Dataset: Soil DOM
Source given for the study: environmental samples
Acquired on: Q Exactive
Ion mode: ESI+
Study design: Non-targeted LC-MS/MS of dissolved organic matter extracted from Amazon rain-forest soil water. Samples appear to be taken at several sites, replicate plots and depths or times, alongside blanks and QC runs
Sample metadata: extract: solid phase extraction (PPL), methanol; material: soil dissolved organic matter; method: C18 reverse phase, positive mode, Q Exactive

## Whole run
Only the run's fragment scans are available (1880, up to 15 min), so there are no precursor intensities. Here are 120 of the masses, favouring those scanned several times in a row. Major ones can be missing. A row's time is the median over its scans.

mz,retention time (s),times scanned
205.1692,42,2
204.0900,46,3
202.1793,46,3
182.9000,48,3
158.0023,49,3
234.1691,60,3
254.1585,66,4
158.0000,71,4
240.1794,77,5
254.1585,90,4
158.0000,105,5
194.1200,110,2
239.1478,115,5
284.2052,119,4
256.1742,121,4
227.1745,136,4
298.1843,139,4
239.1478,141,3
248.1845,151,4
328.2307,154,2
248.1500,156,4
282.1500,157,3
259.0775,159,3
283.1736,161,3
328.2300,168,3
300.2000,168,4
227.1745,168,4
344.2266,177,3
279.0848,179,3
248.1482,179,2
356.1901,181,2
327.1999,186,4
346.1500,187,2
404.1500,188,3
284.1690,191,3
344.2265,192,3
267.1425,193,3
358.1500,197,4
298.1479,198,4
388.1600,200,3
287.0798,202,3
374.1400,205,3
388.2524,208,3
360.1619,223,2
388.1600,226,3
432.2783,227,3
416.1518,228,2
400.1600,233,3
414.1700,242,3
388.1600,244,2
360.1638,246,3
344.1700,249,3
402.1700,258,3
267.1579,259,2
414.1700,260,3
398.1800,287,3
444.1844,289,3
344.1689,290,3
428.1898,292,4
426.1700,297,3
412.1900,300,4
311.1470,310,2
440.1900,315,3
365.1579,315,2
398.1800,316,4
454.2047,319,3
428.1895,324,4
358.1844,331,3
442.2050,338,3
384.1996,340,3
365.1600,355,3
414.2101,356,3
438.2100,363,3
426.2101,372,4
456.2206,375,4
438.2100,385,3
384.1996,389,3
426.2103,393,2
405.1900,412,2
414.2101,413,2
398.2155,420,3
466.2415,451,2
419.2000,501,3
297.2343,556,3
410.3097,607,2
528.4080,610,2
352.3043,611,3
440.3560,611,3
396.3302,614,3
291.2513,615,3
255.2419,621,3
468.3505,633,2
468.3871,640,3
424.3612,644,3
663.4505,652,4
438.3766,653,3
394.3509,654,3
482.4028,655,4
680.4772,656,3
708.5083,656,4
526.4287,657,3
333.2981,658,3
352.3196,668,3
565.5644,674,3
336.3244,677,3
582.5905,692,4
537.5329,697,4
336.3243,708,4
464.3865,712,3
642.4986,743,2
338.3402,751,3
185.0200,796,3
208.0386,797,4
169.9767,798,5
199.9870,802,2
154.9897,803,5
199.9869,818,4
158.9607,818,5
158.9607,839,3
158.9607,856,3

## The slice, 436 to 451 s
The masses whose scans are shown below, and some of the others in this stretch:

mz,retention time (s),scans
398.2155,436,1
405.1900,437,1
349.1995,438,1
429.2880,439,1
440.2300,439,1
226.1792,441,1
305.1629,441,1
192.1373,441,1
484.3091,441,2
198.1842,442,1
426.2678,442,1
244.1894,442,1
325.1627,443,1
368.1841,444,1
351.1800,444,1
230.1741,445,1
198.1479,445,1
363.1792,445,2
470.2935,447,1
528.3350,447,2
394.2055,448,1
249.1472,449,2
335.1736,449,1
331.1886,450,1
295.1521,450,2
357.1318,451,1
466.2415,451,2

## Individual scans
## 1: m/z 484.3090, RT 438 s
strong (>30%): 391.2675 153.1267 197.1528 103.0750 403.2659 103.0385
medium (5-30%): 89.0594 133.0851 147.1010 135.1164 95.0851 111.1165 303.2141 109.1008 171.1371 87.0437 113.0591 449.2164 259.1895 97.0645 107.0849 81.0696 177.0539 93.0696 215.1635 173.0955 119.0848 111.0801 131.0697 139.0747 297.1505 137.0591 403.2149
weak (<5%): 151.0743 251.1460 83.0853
Likely formula C22H42O10 ([M+NH4]+, ion C22H46NO10+).
Annotated peaks:
  81.0696 C6H9+
  83.0853 C6H11+
  87.0437 C4H7O2+
  89.0594 C4H9O2+
  93.0696 C7H9+
  95.0851 C7H11+
  97.0645 C6H9O+
  103.0385 C4H7O3+
  103.0750 C5H11O2+
  107.0849 C8H11+
  109.1008 C8H13+
  111.0801 C7H11O+
  111.1165 C8H15+
  113.0591 C6H9O2+
  119.0848 C9H11+
  131.0697 C6H11O3+
  133.0851 C6H13O3+
  135.1164 C10H15+
  137.0591 C8H9O2+
  139.0747 C8H11O2+
  147.1010 C7H15O3+
  151.0743 C9H11O2+
  153.1267 C10H17O+
  171.1371 C10H19O2+
  173.0955 C12H13O+
  177.0539 C10H9O3+
  197.1528 C12H21O2+
  215.1635 C12H23O3+
  259.1895 C14H27O4+
  391.2675 C20H39O7+ (loss of C2H7NO3)
  403.2659 C21H39O7+

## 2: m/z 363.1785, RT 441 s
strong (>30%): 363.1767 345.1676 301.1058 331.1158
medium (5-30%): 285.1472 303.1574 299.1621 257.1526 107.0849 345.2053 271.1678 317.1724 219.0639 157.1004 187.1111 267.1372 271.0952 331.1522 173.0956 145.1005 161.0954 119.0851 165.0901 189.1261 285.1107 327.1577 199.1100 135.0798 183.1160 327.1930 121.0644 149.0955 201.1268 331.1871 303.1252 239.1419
Likely formula C20H26O6 ([M+H]+, ion C20H27O6+).
Annotated peaks:
  107.0849 C8H11+
  119.0851 C9H11+
  121.0644 C8H9O+
  135.0798 C9H11O+
  145.1005 C11H13+
  149.0955 C10H13O+
  157.1004 C12H13+
  161.0954 C11H13O+
  165.0901 C10H13O2+
  173.0956 C12H13O+
  183.1160 C14H15+
  187.1111 C13H15O+
  189.1261 C13H17O+
  199.1100 C14H15O+
  201.1268 C14H17O+
  219.0639 C12H11O4+
  239.1419 C17H19O+
  257.1526 C17H21O2+
  267.1372 C18H19O2+
  271.1678 C18H23O2+ (loss of C2H4O4)
  285.1107 C17H17O4+
  285.1472 C18H21O3+ (loss of C2H6O3)
  299.1621 C19H23O3+ (loss of CH2O2 + H2O)
  301.1058 C17H17O5+
  303.1574 C18H23O4+ (loss of C2H4O2)
  317.1724 C19H25O4+ (loss of CH2O2)
  327.1577 C20H23O4+ (loss of 2 H2O)
  331.1522 C19H23O5+ (loss of CH4O)
  345.1676 C20H25O5+ (loss of H2O)
  363.1767 C20H27O6+ precursor

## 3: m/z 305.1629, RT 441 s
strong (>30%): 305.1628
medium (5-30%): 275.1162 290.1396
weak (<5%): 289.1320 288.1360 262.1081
Likely formula C20H20N2O ([M+H]+, ion C20H21N2O+).
Chance of each structure for C20H20N2O [M+H]+:
  Cc1coc2c3ccc4c(c3c3[nH]cnc3c12)CCCC4(C)C 12%
  other 88%
Annotated peaks:
  275.1162 C18H15N2O+ (loss of C2H6)
  288.1360 C20H18NO+ (loss of NH3)
  289.1320 C19H17N2O+ (loss of CH4)
  290.1396 C19H18N2O+•
  305.1628 C20H21N2O+ precursor

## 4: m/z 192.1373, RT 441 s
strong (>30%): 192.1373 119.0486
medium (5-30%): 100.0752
DEET, CCN(CC)C(=O)c1cccc(C)c1 or a close isomer (C12H17NO, [M+H]+). Class: Benzene and substituted derivatives.
Chance of each structure for C12H17NO [M+H]+:
  DEET, CCN(CC)C(=O)c1cccc(C)c1 47%
  other 53%
Annotated peaks:
  100.0752 C5H10NO+ (loss of C7H8)
  119.0486 C8H7O+ (loss of C4H11N)
  192.1373 C12H18NO+ precursor

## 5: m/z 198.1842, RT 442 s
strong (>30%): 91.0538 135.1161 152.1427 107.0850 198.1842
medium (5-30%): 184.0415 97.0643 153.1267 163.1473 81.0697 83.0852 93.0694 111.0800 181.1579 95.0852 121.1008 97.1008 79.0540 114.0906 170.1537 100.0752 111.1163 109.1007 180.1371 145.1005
Composition C12H24NO+; not identified further.
Annotated peaks:
  79.0540 C6H7+
  81.0697 C6H9+
  83.0852 C6H11+
  91.0538 C7H7+
  93.0694 C7H9+
  95.0852 C7H11+
  97.0643 C6H9O+
  97.1008 C7H13+
  100.0752 C5H10NO+ (loss of C7H14)
  107.0850 C8H11+
  109.1007 C8H13+ (loss of C4H11NO)
  111.0800 C7H11O+ (loss of C5H13N)
  111.1163 C8H15+ (loss of C4H9NO)
  114.0906 C6H12NO+ (loss of C6H12)
  121.1008 C9H13+
  135.1161 C10H15+
  152.1427 C10H18N+ (loss of C2H6O)
  153.1267 C10H17O+ (loss of C2H7N)
  163.1473 C12H19+ (loss of H2O + NH3)
  170.1537 C10H20NO+ (loss of C2H4)
  181.1579 C12H21O+ (loss of NH3)
  198.1842 C12H24NO+ precursor

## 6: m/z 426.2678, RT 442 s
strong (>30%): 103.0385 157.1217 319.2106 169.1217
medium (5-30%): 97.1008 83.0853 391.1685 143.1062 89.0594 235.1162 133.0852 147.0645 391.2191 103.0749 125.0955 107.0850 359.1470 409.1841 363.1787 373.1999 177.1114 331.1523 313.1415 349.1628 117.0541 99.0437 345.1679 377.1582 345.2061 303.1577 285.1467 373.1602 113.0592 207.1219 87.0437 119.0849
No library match. Formula candidates: C19H40NO9+ 0.62. Top candidate: [M+NH4]+ of C19H36O9. Assuming C19H40NO9+: assigned ions: 319.2106 C16H31O6+, 235.1162 C10H19O6+, 207.1219 C9H19O5+, 177.1114 C8H17O4+, 169.1217 C10H17O2+, 157.1217 C9H17O2+, 147.0645 C6H11O4+, 143.1062 C8H15O2+, 133.0852 C6H13O3+, 125.0955 C8H13O+, 119.0849 C9H11+, 117.0541 C5H9O3+, 113.0592 C6H9O2+, 107.0850 C8H11+, 103.0749 C5H11O2+, 103.0385 C4H7O3+, 99.0437 C5H7O2+, 97.1008 C7H13+, 89.0594 C4H9O2+, 87.0437 C4H7O2+, 83.0853 C6H11+.

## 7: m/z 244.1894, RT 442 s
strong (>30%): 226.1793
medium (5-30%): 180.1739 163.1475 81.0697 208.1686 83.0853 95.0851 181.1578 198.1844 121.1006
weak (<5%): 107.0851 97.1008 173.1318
Likely formula C13H25NO3 ([M+H]+, ion C13H26NO3+). Class: Fatty Acyls.
Chance of each structure for C13H25NO3 [M+H]+:
  13-amino-13-oxotridecanoic acid, NC(=O)CCCCCCCCCCCC(=O)O (in silico) 21%
  other 79%
Annotated peaks:
  81.0697 C6H9+
  83.0853 C6H11+
  95.0851 C7H11+
  97.1008 C7H13+
  107.0851 C8H11+
  121.1006 C9H13+
  163.1475 C12H19+
  173.1318 C13H17+
  180.1739 C12H22N+ (loss of CH2O2 + H2O)
  181.1578 C12H21O+ (loss of CH5NO2)
  198.1844 C12H24NO+ (loss of CH2O2)
  208.1686 C13H22NO+ (loss of 2 H2O)
  226.1793 C13H24NO2+ (loss of H2O)

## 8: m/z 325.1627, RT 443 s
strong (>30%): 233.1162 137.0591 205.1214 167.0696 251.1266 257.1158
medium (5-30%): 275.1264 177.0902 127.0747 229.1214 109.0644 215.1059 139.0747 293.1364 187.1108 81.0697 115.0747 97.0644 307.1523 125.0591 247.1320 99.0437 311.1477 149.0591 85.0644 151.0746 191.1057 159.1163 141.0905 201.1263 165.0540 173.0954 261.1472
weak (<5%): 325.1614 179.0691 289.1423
Likely formula C17H24O6 ([M+H]+, ion C17H25O6+).
Annotated peaks:
  81.0697 C6H9+
  85.0644 C5H9O+
  97.0644 C6H9O+
  99.0437 C5H7O2+
  109.0644 C7H9O+
  115.0747 C6H11O2+
  125.0591 C7H9O2+
  127.0747 C7H11O2+
  137.0591 C8H9O2+
  139.0747 C8H11O2+
  141.0905 C8H13O2+
  149.0591 C9H9O2+
  151.0746 C9H11O2+
  159.1163 C12H15+
  165.0540 C9H9O3+
  167.0696 C9H11O3+
  173.0954 C12H13O+
  177.0902 C11H13O2+
  179.0691 C10H11O3+
  187.1108 C13H15O+
  191.1057 C12H15O2+
  201.1263 C14H17O+
  205.1214 C13H17O2+
  215.1059 C14H15O2+
  229.1214 C15H17O2+
  233.1162 C14H17O3+ (loss of C3H8O3)
  247.1320 C15H19O3+ (loss of C2H6O3)
  251.1266 C14H19O4+ (loss of C3H6O2)
  257.1158 C16H17O3+
  261.1472 C16H21O3+ (loss of CH2O2 + H2O)
  275.1264 C16H19O4+
  289.1423 C17H21O4+ (loss of 2 H2O)
  293.1364 C16H21O5+ (loss of CH4O)
  307.1523 C17H23O5+ (loss of H2O)
  311.1477 C16H23O6+ (loss of CH2)
  325.1614 C17H25O6+ precursor

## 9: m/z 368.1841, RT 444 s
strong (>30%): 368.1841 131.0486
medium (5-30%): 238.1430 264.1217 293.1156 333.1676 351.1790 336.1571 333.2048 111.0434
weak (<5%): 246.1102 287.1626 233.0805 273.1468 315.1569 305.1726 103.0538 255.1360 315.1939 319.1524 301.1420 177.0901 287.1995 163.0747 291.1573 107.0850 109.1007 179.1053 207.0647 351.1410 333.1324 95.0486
Likely formula C22H25NO4 ([M+H]+, ion C22H26NO4+).
Annotated peaks:
  95.0486 C6H7O+
  103.0538 C8H7+
  107.0850 C8H11+
  109.1007 C8H13+
  111.0434 C6H7O2+
  131.0486 C9H7O+
  163.0747 C10H11O2+
  177.0901 C11H13O2+
  179.1053 C11H15O2+
  207.0647 C11H11O4+
  233.0805 C13H13O4+
  238.1430 C13H20NO3+
  255.1360 C17H19O2+
  264.1217 C14H18NO4+
  273.1468 C17H21O3+ (loss of C5H5NO)
  287.1626 C18H23O3+ (loss of C4H3NO)
  291.1573 C17H23O4+ (loss of C5H3N)
  293.1156 C19H17O3+ (loss of C3H9NO)
  301.1420 C18H21O4+ (loss of C4H5N)
  315.1569 C19H23O4+ (loss of C3H3N)
  336.1571 C21H22NO3+ (loss of CH4O)
  368.1841 C22H26NO4+ precursor

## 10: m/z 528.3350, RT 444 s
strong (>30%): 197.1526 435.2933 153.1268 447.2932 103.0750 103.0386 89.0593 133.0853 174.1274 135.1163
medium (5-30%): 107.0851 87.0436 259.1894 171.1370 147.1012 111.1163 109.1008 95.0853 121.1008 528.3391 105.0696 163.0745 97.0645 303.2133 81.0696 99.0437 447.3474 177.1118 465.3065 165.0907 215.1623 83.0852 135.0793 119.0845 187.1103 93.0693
Composition C24H50NO11+; not identified further.
Annotated peaks:
  81.0696 C6H9+
  83.0852 C6H11+
  87.0436 C4H7O2+
  89.0593 C4H9O2+
  93.0693 C7H9+
  95.0853 C7H11+
  97.0645 C6H9O+
  99.0437 C5H7O2+
  103.0386 C4H7O3+
  103.0750 C5H11O2+
  105.0696 C8H9+
  107.0851 C8H11+
  109.1008 C8H13+
  111.1163 C8H15+
  119.0845 C9H11+
  121.1008 C9H13+
  133.0853 C6H13O3+
  135.0793 C9H11O+
  135.1163 C10H15+
  147.1012 C7H15O3+
  153.1268 C10H17O+
  163.0745 C10H11O2+
  165.0907 C10H13O2+
  171.1370 C10H19O2+
  174.1274 C12H16N+
  177.1118 C8H17O4+
  187.1103 C13H15O+
  197.1526 C12H21O2+
  215.1623 C12H23O3+
  259.1894 C14H27O4+
  435.2933 C22H43O8+ (loss of C2H7NO3)
  447.2932 C23H43O8+
  528.3391 C24H50NO11+ precursor

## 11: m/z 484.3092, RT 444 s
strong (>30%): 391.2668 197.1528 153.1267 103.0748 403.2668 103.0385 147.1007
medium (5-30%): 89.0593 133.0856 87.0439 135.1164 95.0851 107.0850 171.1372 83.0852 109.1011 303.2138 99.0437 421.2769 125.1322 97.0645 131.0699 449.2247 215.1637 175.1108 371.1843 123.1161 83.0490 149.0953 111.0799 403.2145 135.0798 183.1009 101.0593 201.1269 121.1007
Likely formula C22H42O10 ([M+NH4]+, ion C22H46NO10+).
Annotated peaks:
  83.0490 C5H7O+
  83.0852 C6H11+
  87.0439 C4H7O2+
  89.0593 C4H9O2+
  95.0851 C7H11+
  97.0645 C6H9O+
  99.0437 C5H7O2+
  101.0593 C5H9O2+
  103.0385 C4H7O3+
  103.0748 C5H11O2+
  107.0850 C8H11+
  109.1011 C8H13+
  111.0799 C7H11O+
  121.1007 C9H13+
  123.1161 C9H15+
  125.1322 C9H17+
  131.0699 C6H11O3+
  133.0856 C6H13O3+
  135.0798 C9H11O+
  135.1164 C10H15+
  147.1007 C7H15O3+
  149.0953 C10H13O+
  153.1267 C10H17O+
  171.1372 C10H19O2+
  175.1108 C12H15O+
  183.1009 C10H15O3+
  197.1528 C12H21O2+
  201.1269 C14H17O+
  215.1637 C12H23O3+
  391.2668 C20H39O7+ (loss of C2H7NO3)
  403.2668 C21H39O7+
  421.2769 C21H41O8+ (loss of CH5NO2)

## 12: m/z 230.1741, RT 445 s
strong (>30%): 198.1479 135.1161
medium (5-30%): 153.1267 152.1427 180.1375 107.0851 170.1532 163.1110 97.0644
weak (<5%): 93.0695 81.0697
Likely formula C12H23NO3 ([M+H]+, ion C12H24NO3+). Class: Fatty Acyls.
Annotated peaks:
  81.0697 C6H9+
  93.0695 C7H9+
  97.0644 C6H9O+
  107.0851 C8H11+
  135.1161 C10H15+
  152.1427 C10H18N+ (loss of C2H6O3)
  153.1267 C10H17O+ (loss of C2H7NO2)
  163.1110 C11H15O+
  170.1532 C10H20NO+ (loss of C2H4O2)
  180.1375 C11H18NO+
  198.1479 C11H20NO2+ (loss of CH4O)

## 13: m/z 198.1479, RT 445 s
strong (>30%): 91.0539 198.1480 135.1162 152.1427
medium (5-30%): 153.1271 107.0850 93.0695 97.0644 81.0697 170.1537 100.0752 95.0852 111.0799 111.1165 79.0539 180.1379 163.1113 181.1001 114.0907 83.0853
Composition C11H20NO2+; not identified further.
Annotated peaks:
  79.0539 C6H7+
  81.0697 C6H9+
  83.0853 C6H11+
  91.0539 C7H7+
  93.0695 C7H9+
  95.0852 C7H11+
  97.0644 C6H9O+
  100.0752 C5H10NO+ (loss of C6H10O)
  107.0850 C8H11+ (loss of C3H9NO2)
  111.0799 C7H11O+ (loss of C4H9NO)
  111.1165 C8H15+ (loss of C3H5NO2)
  114.0907 C6H12NO+ (loss of C5H8O)
  135.1162 C10H15+ (loss of CH5NO2)
  152.1427 C10H18N+ (loss of CH2O2)
  153.1271 C10H17O+ (loss of CH3NO)
  163.1113 C11H15O+ (loss of H2O + NH3)
  170.1537 C10H20NO+ (loss of CO)
  180.1379 C11H18NO+ (loss of H2O)
  198.1480 C11H20NO2+ precursor

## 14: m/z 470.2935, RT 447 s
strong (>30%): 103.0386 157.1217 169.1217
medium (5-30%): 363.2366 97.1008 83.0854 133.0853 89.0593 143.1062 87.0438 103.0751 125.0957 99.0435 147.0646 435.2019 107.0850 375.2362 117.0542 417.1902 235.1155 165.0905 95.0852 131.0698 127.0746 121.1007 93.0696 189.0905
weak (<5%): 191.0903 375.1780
Likely formula C21H40O10 ([M+NH4]+, ion C21H44NO10+). Class: Carboxylic acids and derivatives.
Annotated peaks:
  83.0854 C6H11+
  87.0438 C4H7O2+
  89.0593 C4H9O2+
  93.0696 C7H9+
  95.0852 C7H11+
  97.1008 C7H13+
  99.0435 C5H7O2+
  103.0386 C4H7O3+
  103.0751 C5H11O2+
  107.0850 C8H11+
  117.0542 C5H9O3+
  121.1007 C9H13+
  125.0957 C8H13O+
  127.0746 C7H11O2+
  131.0698 C6H11O3+
  133.0853 C6H13O3+
  143.1062 C8H15O2+
  147.0646 C6H11O4+
  157.1217 C9H17O2+
  165.0905 C10H13O2+
  169.1217 C10H17O2+
  189.0905 C12H13O2+
  191.0903 C8H15O5+
  363.2366 C18H35O7+
  375.2362 C19H35O7+

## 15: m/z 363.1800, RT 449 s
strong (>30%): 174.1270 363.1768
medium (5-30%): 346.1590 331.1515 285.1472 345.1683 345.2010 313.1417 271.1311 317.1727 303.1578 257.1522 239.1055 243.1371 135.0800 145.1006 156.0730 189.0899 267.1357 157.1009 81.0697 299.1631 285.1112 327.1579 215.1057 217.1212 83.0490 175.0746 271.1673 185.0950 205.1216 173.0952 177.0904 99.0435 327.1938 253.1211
Ion formula probably C21H23N4O2+.
Annotated peaks:
  81.0697 C6H9+
  83.0490 C5H7O+
  99.0435 C5H7O2+
  135.0800 C9H11O+
  145.1006 C11H13+
  157.1009 C12H13+
  173.0952 C12H13O+
  174.1270 C12H16N+
  175.0746 C11H11O2+
  177.0904 C11H13O2+
  185.0950 C13H13O+
  189.0899 C12H13O2+
  205.1216 C13H17O2+
  215.1057 C14H15O2+
  217.1212 C14H17O2+
  239.1055 C16H15O2+
  243.1371 C16H19O2+
  253.1211 C17H17O2+
  257.1522 C17H21O2+
  271.1311 C15H17N3O2+•
  327.1579 C21H19N4+ (loss of 2 H2O)
  345.1683 C21H21N4O+ (loss of H2O)
  363.1768 C21H23N4O2+ precursor

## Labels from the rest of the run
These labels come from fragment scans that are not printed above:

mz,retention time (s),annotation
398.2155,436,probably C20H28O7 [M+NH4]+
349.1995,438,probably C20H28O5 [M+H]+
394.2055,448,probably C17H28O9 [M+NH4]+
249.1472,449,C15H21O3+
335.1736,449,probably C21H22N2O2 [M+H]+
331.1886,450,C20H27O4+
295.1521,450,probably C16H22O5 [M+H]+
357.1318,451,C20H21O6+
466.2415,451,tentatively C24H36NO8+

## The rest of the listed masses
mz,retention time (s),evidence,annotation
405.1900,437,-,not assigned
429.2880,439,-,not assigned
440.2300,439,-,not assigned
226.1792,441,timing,probably [M+H-H2O]+ of the molecule that gives 244.1894 (C13H25NO3)
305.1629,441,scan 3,probably C20H20N2O [M+H]+
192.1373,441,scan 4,"DEET or an isomer, C12H17NO [M+H]+"
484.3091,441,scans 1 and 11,probably C22H42O10 [M+NH4]+
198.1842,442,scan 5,C12H24NO+
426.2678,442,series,"probably a PEG-type polymer or detergent, in a series 44.026 Da apart in neutral mass"
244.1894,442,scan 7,probably C13H25NO3 [M+H]+
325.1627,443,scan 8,probably C17H24O6 [M+H]+
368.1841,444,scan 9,probably C22H25NO4 [M+H]+
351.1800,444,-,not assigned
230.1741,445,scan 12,probably C12H23NO3 [M+H]+
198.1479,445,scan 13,C11H20NO2+
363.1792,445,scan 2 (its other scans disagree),probably C20H26O6 [M+H]+
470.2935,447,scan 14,"probably C21H40O10 [M+NH4]+, in a PEG-type series, so probably a contaminant"
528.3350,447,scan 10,C24H50NO11+

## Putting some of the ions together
- At 442 s, 2 masses probably come from one molecule, C13H25NO3: 244.1894 [M+H]+ and 226.1792 [M+H-H2O]+.